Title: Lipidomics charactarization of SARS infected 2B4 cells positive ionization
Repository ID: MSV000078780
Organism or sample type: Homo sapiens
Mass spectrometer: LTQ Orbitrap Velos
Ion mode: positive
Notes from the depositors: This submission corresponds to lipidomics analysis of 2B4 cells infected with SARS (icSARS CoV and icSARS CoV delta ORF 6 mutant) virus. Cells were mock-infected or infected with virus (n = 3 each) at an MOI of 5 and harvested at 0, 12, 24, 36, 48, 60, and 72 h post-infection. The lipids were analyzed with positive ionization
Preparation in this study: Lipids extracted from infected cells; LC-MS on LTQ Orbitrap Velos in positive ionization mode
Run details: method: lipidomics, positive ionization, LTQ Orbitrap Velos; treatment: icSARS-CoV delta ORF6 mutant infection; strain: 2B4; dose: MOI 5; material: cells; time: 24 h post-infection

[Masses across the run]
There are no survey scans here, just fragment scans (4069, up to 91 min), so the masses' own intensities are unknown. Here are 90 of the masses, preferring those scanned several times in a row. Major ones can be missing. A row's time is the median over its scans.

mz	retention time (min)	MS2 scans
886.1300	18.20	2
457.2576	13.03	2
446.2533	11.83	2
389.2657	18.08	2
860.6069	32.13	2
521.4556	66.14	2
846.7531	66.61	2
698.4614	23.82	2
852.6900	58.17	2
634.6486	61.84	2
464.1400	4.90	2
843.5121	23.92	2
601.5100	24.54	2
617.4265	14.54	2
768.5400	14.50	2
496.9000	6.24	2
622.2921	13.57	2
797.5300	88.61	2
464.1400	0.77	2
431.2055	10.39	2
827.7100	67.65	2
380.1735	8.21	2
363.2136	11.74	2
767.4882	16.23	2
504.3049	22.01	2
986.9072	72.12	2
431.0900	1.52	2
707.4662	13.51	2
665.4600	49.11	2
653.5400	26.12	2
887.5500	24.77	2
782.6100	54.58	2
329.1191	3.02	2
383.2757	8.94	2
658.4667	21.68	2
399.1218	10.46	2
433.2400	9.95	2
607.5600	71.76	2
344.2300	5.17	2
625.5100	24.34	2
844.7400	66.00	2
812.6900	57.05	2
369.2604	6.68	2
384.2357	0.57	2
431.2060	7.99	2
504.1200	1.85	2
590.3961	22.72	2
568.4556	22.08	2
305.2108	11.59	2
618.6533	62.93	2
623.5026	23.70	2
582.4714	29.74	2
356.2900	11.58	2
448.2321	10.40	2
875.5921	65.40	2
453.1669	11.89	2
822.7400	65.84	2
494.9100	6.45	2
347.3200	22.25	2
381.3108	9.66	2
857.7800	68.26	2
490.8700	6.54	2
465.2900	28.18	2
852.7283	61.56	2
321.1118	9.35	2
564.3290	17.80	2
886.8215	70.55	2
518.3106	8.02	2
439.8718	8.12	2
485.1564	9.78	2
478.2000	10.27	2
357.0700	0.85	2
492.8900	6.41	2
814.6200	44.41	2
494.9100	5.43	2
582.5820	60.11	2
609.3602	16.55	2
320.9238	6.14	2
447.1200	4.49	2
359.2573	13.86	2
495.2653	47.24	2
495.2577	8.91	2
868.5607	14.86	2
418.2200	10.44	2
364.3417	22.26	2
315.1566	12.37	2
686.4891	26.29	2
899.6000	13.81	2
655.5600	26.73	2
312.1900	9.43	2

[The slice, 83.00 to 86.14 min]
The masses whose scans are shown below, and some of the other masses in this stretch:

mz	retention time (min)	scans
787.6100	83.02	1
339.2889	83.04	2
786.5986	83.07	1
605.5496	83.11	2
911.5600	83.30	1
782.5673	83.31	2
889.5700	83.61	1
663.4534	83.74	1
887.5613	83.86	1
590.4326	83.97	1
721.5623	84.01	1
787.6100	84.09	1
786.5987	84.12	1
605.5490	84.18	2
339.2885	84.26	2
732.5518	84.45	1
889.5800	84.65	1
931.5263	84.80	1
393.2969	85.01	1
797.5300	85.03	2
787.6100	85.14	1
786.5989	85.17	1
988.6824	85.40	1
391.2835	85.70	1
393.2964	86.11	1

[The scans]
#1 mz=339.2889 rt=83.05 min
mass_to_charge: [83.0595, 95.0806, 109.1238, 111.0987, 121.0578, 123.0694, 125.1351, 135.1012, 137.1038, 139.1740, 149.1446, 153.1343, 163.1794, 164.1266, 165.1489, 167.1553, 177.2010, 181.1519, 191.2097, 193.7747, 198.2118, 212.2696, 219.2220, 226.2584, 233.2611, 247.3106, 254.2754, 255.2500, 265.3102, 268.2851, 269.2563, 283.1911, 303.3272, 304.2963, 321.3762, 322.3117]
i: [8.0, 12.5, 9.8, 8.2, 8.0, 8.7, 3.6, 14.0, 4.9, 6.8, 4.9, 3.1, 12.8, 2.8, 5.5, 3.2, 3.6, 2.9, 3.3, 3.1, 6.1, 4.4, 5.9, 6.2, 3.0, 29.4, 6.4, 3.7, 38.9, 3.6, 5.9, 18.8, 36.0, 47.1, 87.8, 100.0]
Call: Ion formula C21H39O3+; adduct and structure open. This scan alone may not settle the call. Some main peaks are unassigned, so the spectrum may be mixed.

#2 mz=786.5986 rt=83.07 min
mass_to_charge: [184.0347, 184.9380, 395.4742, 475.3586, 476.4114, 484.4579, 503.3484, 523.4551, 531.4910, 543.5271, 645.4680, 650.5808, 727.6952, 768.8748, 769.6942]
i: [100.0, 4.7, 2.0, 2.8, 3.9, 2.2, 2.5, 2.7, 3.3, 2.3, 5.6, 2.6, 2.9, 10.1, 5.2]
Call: Tentative composition C44H85NO8P+.

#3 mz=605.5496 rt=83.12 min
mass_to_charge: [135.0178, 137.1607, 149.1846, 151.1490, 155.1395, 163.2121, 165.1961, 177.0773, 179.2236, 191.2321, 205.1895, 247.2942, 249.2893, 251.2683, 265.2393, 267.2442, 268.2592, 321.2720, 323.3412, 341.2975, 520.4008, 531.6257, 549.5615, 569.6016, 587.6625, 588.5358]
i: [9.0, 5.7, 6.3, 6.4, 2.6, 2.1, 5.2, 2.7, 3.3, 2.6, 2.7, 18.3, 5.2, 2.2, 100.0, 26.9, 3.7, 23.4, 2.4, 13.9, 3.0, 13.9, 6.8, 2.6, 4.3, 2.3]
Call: Tentative composition C39H73O4+. Some main peaks are unassigned, so the spectrum may be mixed.

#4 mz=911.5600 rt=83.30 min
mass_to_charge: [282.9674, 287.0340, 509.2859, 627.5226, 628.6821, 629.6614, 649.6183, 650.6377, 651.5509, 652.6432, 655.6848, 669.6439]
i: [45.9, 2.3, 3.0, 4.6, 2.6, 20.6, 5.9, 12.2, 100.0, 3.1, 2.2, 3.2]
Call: Likely the lipid PI 38:3 (C47H85O13P, [M+Na]+). This scan alone may not settle the call. Estimated probability 0.87.
Annotated peaks:
- 651.5509 C38H76NaO6+

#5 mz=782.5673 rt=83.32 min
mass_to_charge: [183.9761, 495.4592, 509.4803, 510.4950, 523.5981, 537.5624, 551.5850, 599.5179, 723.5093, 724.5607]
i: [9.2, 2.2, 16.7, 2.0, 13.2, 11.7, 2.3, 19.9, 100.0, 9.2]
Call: Ion formula C44H81NO8P+; adduct and structure open. Some main peaks are unassigned, so the spectrum may be mixed.

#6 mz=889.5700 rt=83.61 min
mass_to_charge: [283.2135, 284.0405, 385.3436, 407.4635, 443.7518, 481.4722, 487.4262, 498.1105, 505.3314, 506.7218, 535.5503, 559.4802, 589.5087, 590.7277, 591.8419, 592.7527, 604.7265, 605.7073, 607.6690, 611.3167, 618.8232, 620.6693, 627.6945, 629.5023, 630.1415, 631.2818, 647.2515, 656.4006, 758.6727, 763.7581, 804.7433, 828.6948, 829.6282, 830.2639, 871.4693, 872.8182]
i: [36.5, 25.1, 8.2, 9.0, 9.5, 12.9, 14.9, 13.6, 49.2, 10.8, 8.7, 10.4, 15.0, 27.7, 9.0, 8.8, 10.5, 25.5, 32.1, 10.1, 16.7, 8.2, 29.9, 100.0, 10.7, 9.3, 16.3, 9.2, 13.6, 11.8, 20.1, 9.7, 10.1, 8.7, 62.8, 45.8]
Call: Tentative composition C47H84O13P+. The selected precursor is its M+2 isotope peak.

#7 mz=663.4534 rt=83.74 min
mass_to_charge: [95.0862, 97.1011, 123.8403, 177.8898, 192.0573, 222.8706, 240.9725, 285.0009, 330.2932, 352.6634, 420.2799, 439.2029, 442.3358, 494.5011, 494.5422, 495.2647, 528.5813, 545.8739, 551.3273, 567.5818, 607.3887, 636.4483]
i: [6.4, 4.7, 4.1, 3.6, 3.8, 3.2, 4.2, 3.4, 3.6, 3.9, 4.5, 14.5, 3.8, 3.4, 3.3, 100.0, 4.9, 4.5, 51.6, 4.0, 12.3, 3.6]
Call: [M+H]+ of C42H63O4P; probably Tris(2,4-di-tert-butylphenyl)phosphate, CC(C)(C)c1ccc(OP(=O)(Oc2ccc(C(C)(C)C)cc2C(C)(C)C)Oc2ccc(C(C)(C)C)cc2C(C)(C)C)c(C(C)(C)C)c1 or a near isomer. Estimated probability 0.73.
Possible structures for C42H63O4P [M+H]+ (probability):
- Tris(2,4-di-tert-butylphenyl)phosphate, CC(C)(C)c1ccc(OP(=O)(Oc2ccc(C(C)(C)C)cc2C(C)(C)C)Oc2ccc(C(C)(C)C)cc2C(C)(C)C)c(C(C)(C)C)c1 0.42
- tris(3,5-ditert-butylphenyl) phosphate, CC(C)(C)c1cc(OP(=O)(Oc2cc(C(C)(C)C)cc(C(C)(C)C)c2)Oc2cc(C(C)(C)C)cc(C(C)(C)C)c2)cc(C(C)(C)C)c1 0.04
- none of these 0.54
Annotated peaks:
- 95.0862 C7H11+
- 97.1011 C7H13+
- 439.2029 C26H32O4P+
- 495.2647 C30H40O4P+
- 551.3273 C34H48O4P+
- 607.3887 C38H56O4P+

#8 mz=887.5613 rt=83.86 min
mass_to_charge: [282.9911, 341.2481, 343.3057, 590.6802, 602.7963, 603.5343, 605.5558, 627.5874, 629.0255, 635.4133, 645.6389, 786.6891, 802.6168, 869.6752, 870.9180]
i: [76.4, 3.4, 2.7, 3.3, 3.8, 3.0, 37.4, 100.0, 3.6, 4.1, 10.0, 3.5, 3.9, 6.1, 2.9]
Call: Tentative composition C47H84O13P+. This scan alone may not settle the call.

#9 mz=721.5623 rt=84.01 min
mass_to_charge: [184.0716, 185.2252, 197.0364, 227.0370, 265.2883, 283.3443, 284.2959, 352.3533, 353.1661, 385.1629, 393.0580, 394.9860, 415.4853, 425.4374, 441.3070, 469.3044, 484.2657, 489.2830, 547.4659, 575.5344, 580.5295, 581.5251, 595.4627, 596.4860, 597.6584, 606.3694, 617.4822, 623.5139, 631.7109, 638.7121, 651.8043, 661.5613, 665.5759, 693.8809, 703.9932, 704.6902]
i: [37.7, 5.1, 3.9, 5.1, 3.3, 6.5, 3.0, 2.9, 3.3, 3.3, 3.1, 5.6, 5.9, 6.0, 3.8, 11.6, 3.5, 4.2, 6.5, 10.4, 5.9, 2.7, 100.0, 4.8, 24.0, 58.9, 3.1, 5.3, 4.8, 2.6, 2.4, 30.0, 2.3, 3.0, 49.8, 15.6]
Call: Tentative composition C42H78N2O5P+. This scan alone may not settle the call.

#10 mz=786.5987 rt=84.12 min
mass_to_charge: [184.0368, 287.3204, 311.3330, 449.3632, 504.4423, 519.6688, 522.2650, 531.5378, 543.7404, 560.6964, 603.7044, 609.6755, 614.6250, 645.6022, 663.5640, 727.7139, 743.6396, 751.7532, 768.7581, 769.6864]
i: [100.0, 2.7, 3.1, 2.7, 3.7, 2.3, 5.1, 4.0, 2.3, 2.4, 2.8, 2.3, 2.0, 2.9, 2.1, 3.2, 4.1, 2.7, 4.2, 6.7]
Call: Tentative composition C44H85NO8P+. Estimated probability 0.77.
Annotated peaks:
- 184.0368 C4H11NO5P+

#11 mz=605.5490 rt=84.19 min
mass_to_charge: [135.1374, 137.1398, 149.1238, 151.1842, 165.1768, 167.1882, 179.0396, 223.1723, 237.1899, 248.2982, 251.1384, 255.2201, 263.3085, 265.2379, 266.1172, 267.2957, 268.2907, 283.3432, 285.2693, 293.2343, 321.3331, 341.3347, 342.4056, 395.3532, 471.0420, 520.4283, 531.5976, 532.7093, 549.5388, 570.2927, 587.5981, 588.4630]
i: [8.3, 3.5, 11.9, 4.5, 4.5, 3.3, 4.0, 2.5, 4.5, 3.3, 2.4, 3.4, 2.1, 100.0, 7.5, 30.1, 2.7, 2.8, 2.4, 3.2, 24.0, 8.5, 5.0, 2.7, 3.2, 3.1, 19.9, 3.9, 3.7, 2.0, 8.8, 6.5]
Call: Tentative composition C39H73O4+. This scan alone may not settle the call. Some main peaks are unassigned, so the spectrum may be mixed.

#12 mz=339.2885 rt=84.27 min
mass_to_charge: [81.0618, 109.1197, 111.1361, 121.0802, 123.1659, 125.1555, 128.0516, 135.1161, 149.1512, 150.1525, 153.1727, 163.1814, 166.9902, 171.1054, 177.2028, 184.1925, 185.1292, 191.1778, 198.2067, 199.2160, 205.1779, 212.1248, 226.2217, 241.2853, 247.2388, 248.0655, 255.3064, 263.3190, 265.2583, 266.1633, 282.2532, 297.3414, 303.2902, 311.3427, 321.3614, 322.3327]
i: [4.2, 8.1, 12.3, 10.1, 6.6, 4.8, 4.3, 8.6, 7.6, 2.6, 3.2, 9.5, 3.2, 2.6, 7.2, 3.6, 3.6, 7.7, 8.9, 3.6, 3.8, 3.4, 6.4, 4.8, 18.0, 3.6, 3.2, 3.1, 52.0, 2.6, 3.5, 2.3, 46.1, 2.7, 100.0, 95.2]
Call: Ion formula C21H39O3+; adduct and structure open. This scan alone may not settle the call. Some main peaks are unassigned, so the spectrum may be mixed.

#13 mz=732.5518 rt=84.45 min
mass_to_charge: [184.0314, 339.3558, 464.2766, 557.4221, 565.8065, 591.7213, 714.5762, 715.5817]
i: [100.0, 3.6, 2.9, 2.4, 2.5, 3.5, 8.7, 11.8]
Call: Tentative composition C40H79NO8P+. Estimated probability 0.59.

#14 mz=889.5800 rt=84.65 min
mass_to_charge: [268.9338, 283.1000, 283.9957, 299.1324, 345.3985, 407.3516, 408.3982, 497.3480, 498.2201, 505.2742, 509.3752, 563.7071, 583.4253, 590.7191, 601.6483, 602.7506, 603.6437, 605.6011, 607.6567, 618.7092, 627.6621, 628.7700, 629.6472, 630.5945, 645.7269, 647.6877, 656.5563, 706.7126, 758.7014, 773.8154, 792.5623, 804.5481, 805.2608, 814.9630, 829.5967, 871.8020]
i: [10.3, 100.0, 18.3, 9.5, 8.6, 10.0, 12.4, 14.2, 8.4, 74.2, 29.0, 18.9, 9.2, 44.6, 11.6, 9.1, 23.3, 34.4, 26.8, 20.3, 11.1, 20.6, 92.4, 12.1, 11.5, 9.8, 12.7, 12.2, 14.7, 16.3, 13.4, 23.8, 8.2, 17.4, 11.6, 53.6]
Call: Tentative composition C47H86O13P+. Another ion of the same compound would help confirm this.

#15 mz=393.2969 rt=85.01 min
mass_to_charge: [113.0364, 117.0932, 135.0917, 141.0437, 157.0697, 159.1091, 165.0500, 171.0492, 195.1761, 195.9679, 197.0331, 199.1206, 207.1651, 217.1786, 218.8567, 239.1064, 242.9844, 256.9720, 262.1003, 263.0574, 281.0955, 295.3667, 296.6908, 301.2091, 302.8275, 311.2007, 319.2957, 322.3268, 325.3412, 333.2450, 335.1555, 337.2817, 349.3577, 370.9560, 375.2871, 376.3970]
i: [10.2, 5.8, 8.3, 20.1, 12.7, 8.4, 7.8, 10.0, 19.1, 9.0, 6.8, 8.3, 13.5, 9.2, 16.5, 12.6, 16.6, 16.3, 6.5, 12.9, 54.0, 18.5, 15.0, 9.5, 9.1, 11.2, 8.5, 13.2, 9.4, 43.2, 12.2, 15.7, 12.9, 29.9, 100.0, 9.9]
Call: Mass differences fit H2O to 375.2871. Fragments with one fitting formula: 135.0917 C8H11N2+. Formula: undetermined. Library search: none.

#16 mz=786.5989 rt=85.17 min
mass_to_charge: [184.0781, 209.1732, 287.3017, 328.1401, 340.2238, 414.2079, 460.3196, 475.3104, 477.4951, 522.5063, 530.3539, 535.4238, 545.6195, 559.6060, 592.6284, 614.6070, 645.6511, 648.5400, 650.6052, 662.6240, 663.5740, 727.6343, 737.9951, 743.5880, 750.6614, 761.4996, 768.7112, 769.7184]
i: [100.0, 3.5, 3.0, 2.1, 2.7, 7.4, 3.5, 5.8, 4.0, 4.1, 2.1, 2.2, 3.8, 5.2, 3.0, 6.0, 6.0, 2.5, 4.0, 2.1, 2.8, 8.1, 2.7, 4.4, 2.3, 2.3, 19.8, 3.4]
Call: Tentative composition C44H85NO8P+. Some main peaks are unassigned, so the spectrum may be mixed.

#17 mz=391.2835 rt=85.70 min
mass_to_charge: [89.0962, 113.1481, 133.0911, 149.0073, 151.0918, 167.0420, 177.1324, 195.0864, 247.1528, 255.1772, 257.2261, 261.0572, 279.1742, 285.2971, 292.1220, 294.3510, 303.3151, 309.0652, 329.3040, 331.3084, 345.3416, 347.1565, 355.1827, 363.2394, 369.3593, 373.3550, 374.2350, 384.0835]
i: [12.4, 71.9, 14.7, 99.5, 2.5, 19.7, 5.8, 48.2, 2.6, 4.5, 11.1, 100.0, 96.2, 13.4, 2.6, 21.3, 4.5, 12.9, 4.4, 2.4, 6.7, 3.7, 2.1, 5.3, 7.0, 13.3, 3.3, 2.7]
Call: Tentative composition C24H39O4+. Some main peaks are unassigned, so the spectrum may be mixed.

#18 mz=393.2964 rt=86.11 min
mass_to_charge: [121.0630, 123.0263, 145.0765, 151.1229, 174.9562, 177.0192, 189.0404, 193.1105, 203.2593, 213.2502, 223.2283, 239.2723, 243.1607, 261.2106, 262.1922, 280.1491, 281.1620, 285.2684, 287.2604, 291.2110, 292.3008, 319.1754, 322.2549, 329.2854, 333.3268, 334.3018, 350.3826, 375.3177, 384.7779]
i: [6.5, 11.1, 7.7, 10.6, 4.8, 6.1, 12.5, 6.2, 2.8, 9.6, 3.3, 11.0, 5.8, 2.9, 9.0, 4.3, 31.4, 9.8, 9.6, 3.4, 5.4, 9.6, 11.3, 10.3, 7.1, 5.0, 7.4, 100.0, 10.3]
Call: Fragments with one fitting formula: 151.1229 C9H15N2+, 145.0765 C9H9N2+. Formula: undetermined. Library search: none.

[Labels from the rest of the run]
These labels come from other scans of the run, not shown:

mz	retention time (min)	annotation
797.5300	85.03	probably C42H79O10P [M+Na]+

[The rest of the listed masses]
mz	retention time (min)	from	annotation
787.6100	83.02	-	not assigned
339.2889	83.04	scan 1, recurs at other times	probably C21H39O3+ (the spectrum may be mixed) (perhaps background, or a peak's tail)
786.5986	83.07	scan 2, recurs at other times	tentatively C44H85NO8P+ (perhaps background, or a peak's tail)
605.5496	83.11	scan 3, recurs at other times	tentatively C39H73O4+ (the spectrum may be mixed) (perhaps background, or a peak's tail)
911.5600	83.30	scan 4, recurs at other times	likely PI 38:3, C47H85O13P [M+Na]+ (perhaps background, or a peak's tail)
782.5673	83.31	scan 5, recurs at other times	probably C44H81NO8P+ (the spectrum may be mixed) (perhaps background, or a peak's tail)
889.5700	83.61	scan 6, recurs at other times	perhaps an isotope peak of C47H84O13P+ (perhaps background, or a peak's tail)
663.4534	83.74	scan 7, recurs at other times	likely Tris(2,4-di-tert-butylphenyl)phosphate or an isomer, C42H63O4P [M+H]+, usually a lab contaminant (perhaps background, or a peak's tail)
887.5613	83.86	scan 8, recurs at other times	tentatively C47H84O13P+ (perhaps background, or a peak's tail)
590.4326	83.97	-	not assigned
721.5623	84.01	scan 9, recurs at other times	tentatively C42H78N2O5P+ (perhaps background, or a peak's tail)
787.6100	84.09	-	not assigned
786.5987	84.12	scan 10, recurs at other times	tentatively C44H85NO8P+ (perhaps background, or a peak's tail)
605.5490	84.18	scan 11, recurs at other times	tentatively C39H73O4+ (the spectrum may be mixed) (perhaps background, or a peak's tail)
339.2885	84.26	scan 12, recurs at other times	probably C21H39O3+ (the spectrum may be mixed) (perhaps background, or a peak's tail)
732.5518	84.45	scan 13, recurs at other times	tentatively C40H79NO8P+ (perhaps background, or a peak's tail)
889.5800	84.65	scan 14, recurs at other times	tentatively C47H86O13P+ (perhaps background, or a peak's tail)
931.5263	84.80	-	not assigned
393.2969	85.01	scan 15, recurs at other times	not assigned (perhaps background, or a peak's tail)
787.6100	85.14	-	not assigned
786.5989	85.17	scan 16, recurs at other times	tentatively C44H85NO8P+ (the spectrum may be mixed) (perhaps background, or a peak's tail)
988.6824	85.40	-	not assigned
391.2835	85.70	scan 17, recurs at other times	tentatively C24H39O4+ (the spectrum may be mixed) (perhaps background, or a peak's tail)
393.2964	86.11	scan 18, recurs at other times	not assigned (perhaps background, or a peak's tail)